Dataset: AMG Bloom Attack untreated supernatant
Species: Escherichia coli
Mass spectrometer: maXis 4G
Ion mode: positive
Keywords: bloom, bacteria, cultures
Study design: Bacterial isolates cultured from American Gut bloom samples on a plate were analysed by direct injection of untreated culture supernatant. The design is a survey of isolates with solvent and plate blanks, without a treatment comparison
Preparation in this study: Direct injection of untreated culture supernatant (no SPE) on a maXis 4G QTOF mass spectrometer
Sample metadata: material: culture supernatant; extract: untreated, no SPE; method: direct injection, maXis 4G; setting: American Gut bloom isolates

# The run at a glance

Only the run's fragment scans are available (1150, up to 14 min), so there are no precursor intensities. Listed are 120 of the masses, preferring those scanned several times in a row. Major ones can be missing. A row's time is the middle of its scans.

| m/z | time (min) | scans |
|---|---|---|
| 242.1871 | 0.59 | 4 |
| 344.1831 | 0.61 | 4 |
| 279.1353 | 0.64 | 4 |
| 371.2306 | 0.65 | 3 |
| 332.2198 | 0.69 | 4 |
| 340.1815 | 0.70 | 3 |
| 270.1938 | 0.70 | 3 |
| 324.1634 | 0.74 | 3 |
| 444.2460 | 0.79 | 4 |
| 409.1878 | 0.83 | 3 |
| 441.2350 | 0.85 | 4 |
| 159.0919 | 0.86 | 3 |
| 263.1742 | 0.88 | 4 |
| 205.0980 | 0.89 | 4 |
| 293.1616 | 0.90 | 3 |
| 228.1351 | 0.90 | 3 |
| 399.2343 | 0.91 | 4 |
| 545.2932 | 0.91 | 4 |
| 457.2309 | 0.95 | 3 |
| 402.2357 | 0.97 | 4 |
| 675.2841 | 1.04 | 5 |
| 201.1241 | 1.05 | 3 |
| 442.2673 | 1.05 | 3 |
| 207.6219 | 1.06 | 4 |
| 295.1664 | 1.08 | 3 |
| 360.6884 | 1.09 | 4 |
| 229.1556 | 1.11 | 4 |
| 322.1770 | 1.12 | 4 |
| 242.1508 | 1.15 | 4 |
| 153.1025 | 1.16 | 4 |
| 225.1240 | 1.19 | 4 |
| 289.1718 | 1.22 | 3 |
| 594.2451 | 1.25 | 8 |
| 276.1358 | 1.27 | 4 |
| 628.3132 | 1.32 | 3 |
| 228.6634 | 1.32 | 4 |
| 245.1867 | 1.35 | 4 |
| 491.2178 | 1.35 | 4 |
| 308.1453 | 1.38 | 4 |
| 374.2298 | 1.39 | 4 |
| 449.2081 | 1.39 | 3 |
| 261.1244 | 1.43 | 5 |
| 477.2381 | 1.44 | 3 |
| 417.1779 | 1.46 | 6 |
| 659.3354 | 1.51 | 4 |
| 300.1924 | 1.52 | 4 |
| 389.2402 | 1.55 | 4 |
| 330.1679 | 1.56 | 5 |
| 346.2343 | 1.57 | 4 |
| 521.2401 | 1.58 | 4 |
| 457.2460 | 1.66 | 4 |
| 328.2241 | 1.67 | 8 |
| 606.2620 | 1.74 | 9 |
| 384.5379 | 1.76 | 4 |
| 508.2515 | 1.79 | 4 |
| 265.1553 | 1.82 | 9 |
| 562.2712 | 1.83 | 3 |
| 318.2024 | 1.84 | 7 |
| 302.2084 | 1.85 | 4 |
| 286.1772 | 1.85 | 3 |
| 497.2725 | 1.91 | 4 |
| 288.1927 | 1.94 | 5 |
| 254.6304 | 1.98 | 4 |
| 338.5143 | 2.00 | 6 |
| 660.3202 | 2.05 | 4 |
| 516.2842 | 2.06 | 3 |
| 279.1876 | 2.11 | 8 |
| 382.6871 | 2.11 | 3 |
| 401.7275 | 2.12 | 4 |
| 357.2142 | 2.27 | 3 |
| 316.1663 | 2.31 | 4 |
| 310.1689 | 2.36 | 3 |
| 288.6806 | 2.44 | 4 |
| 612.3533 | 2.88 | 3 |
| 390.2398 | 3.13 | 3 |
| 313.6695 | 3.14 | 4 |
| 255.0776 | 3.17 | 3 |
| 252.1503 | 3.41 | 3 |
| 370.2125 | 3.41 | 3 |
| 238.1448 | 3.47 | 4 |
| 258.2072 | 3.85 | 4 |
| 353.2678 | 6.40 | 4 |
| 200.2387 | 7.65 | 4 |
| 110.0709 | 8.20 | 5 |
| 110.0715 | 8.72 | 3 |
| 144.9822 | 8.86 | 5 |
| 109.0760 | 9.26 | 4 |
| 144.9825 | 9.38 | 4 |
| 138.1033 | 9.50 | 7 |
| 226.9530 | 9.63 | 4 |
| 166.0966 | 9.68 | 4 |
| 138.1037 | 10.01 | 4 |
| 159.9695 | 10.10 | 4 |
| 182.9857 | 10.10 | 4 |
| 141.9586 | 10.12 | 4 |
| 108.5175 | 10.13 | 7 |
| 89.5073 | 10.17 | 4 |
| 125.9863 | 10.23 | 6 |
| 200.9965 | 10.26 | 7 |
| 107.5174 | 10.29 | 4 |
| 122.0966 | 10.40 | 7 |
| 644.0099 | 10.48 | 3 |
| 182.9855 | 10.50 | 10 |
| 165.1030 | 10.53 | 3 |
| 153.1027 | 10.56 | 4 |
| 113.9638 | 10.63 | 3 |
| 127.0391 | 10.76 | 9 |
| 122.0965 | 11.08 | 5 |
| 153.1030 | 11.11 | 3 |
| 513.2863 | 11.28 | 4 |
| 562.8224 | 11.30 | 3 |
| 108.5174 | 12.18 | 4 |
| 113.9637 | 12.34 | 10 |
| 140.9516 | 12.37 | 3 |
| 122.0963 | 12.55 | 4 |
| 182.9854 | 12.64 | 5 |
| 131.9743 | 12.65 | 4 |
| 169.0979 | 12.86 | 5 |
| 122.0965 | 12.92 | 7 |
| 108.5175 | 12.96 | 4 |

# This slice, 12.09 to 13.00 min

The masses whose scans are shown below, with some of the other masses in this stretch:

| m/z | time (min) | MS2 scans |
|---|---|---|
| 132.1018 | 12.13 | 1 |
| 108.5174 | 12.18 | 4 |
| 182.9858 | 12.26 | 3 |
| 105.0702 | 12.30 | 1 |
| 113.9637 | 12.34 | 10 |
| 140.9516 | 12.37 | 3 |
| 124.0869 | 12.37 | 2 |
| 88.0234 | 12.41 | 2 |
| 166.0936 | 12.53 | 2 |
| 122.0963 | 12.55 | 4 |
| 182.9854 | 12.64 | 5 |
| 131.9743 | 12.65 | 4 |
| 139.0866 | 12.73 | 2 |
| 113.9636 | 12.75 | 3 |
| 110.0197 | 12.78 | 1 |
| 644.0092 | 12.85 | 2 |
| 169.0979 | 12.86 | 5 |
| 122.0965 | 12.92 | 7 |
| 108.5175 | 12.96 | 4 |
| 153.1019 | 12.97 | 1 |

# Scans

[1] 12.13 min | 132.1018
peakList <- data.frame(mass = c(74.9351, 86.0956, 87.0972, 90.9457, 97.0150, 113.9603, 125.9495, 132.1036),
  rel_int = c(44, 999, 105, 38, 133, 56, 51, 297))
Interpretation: C6H14NO2+; most likely C6H13NO2 as [M+H]+. No structure assigned. Likely class: Carboxylic acids and derivatives. A better scan would help confirm this.
Ranked candidates for C6H13NO2 [M+H]+:
- Leucine, CC(C)CC(N)C(=O)O 27%
- not listed 73%
Annotated peaks:
- 86.0956 C5H12N+ loss of CH2O2

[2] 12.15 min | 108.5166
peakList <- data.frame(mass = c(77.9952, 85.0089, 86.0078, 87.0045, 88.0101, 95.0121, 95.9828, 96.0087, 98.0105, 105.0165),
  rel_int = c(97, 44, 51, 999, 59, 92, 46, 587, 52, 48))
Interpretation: No confident match or formula.

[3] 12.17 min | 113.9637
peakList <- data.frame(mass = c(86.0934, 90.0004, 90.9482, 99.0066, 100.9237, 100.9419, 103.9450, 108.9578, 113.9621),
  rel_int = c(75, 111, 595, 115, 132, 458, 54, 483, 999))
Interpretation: Reads as inorganic or metal-containing ion.

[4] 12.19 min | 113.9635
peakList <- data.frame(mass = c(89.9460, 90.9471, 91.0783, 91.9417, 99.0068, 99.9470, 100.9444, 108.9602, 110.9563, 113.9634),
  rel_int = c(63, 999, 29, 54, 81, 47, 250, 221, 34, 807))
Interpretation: Reads as inorganic or metal-containing ion.

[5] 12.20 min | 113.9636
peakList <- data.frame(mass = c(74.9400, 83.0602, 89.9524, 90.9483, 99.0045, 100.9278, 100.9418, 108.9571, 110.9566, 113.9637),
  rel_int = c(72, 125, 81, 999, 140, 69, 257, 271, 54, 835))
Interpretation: Reads as inorganic or metal-containing ion.

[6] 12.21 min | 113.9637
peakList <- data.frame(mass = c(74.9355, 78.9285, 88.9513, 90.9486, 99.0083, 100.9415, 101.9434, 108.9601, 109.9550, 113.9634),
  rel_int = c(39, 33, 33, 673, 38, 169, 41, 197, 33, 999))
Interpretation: Reads as inorganic or metal-containing ion.

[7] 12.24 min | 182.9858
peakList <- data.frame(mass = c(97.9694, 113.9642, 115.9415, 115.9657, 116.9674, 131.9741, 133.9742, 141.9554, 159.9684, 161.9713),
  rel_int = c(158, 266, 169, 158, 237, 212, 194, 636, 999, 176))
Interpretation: Reads as inorganic or metal-containing ion. A better scan would help confirm this.

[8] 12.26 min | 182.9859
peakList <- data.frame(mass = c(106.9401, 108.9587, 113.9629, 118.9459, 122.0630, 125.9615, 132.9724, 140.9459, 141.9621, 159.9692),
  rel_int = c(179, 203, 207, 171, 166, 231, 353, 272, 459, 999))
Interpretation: Reads as inorganic or metal-containing ion. A better scan would help confirm this.

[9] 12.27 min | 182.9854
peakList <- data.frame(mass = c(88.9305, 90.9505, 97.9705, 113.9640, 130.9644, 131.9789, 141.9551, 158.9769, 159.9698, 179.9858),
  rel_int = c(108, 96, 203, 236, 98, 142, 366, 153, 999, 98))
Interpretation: Reads as inorganic or metal-containing ion. A better scan would help confirm this.

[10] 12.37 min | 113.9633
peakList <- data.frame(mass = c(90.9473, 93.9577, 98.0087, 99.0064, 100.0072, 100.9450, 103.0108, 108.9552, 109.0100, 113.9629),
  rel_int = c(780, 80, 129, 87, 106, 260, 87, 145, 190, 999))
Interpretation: Probably not a sample metabolite as such: iron adduct ion, FeC2H4NO+. A better scan would help confirm this.

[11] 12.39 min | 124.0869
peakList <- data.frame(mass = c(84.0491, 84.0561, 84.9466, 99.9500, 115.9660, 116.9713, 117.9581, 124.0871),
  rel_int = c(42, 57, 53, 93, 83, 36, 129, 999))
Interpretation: Tentative composition C6H10N3+. A better scan would help confirm this.

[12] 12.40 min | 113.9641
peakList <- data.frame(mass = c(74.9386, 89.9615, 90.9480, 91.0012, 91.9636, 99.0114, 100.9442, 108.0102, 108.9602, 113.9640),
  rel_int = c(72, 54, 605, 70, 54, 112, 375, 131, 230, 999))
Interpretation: Reads as inorganic or metal-containing ion.

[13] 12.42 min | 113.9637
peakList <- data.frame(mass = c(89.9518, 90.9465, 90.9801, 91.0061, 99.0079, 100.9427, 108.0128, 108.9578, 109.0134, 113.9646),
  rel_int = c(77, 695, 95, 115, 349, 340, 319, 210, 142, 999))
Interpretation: Reads as inorganic or metal-containing ion.

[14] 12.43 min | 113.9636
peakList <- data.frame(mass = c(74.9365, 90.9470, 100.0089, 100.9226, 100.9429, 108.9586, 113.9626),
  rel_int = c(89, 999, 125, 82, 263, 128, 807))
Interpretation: Reads as inorganic or metal-containing ion.

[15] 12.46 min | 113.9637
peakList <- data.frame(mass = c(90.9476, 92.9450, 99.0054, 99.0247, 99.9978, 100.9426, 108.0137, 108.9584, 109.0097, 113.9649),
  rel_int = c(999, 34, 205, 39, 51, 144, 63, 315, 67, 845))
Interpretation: Reads as inorganic or metal-containing ion.

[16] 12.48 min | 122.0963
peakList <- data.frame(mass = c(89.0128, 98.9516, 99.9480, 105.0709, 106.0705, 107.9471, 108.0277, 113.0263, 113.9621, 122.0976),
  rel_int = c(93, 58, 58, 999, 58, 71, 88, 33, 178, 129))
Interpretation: The ion is C8H12N+. Likely class: Benzene and substituted derivatives. A better scan would help confirm this.
Annotated peaks:
- 105.0709 C8H9+ loss of NH3
- 122.0976 C8H12N+ (precursor)

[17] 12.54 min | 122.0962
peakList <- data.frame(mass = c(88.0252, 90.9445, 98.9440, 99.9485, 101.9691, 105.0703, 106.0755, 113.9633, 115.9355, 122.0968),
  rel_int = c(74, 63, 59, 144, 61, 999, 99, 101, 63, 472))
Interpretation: The ion is C8H12N+. Likely class: Benzene and substituted derivatives. A better scan would help confirm this.
Annotated peaks:
- 105.0703 C8H9+ loss of NH3
- 122.0968 C8H12N+ (precursor)

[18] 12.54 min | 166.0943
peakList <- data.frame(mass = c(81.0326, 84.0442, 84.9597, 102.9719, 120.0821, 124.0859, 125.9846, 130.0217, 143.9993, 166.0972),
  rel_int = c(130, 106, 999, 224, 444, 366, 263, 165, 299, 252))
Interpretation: Fragments with one fitting formula: 84.0442 C4H6NO+.

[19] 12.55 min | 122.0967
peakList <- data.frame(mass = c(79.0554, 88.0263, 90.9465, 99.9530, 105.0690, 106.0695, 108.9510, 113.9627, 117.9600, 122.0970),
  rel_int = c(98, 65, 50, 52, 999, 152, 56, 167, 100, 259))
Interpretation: The ion is C8H12N+. Likely class: Benzene and substituted derivatives. A better scan would help confirm this.
Annotated peaks:
- 105.0690 C8H9+ loss of NH3
- 122.0970 C8H12N+ (precursor)

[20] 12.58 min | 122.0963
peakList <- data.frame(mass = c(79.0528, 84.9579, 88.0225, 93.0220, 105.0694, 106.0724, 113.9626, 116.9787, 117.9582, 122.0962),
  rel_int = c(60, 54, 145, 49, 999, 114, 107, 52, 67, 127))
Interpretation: The ion is C8H12N+. Likely class: Benzene and substituted derivatives. A better scan would help confirm this.
Annotated peaks:
- 105.0694 C8H9+ loss of NH3
- 122.0962 C8H12N+ (precursor)

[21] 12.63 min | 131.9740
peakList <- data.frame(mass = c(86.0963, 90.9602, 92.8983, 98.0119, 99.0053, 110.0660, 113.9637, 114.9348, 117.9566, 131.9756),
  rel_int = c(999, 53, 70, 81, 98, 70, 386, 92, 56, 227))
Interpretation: Probably not a sample metabolite as such: iron adduct ion, FeC2H6NO2+. A better scan would help confirm this.

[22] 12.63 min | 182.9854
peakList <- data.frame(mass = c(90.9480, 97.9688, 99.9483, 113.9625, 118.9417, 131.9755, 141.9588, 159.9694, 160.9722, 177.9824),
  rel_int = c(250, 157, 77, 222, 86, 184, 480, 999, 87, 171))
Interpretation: Reads as inorganic or metal-containing ion.

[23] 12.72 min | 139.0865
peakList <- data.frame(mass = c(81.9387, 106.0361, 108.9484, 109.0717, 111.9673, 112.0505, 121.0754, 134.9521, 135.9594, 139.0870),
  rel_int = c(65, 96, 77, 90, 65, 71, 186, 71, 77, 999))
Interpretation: C7H11N2O+; most likely C7H10N2O as [M+H]+. No structure assigned.

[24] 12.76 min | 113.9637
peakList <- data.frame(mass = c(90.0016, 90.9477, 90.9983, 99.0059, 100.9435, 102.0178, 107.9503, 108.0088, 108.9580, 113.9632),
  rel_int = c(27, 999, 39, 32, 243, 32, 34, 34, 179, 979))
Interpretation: Reads as inorganic or metal-containing ion.

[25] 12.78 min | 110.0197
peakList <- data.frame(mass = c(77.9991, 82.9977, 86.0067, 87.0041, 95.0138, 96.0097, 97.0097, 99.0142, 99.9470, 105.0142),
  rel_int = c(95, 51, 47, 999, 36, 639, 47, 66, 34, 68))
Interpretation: Reads as inorganic or metal-containing ion.

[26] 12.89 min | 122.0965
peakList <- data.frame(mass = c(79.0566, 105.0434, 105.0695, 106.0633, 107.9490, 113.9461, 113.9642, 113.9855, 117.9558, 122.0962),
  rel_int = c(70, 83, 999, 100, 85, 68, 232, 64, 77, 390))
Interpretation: The ion is C8H12N+. Likely class: Benzene and substituted derivatives. A better scan would help confirm this.
Annotated peaks:
- 105.0695 C8H9+ loss of NH3
- 122.0962 C8H12N+ (precursor)

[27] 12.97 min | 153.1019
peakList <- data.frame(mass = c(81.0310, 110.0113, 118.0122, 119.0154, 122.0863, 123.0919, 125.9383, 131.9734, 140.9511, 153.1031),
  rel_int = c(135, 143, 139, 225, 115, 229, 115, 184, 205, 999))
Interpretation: Tentative composition C8H13N2O+. A better scan would help confirm this. Much of the strong signal is not assigned to this ion.

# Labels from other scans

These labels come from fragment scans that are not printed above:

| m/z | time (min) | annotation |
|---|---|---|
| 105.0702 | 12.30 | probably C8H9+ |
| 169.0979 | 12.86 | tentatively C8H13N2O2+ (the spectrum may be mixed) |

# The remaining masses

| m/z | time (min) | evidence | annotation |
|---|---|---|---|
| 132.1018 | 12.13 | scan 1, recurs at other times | probably C6H13NO2 [M+H]+ (perhaps background, or a peak's tail) |
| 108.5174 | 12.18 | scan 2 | no label |
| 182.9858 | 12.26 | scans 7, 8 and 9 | probably an inorganic or metal-containing ion |
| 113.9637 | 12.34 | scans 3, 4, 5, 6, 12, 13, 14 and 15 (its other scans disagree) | probably an inorganic or metal-containing ion |
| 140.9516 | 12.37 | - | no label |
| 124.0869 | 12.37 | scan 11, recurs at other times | tentatively C6H10N3+ (perhaps background, or a peak's tail) |
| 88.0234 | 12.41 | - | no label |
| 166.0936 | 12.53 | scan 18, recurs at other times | no label (perhaps background, or a peak's tail) |
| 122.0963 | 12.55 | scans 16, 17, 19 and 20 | probably C8H12N+ |
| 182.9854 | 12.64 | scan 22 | probably an inorganic or metal-containing ion |
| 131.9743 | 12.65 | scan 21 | probably an iron adduct ion |
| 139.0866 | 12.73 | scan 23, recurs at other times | probably C7H10N2O [M+H]+ (perhaps background, or a peak's tail) |
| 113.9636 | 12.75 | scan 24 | probably an inorganic or metal-containing ion |
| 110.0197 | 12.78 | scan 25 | probably an inorganic or metal-containing ion |
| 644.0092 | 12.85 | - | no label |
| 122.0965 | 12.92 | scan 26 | probably C8H12N+ |
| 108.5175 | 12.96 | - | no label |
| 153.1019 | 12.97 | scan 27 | tentatively C8H13N2O+ (the spectrum may be mixed) |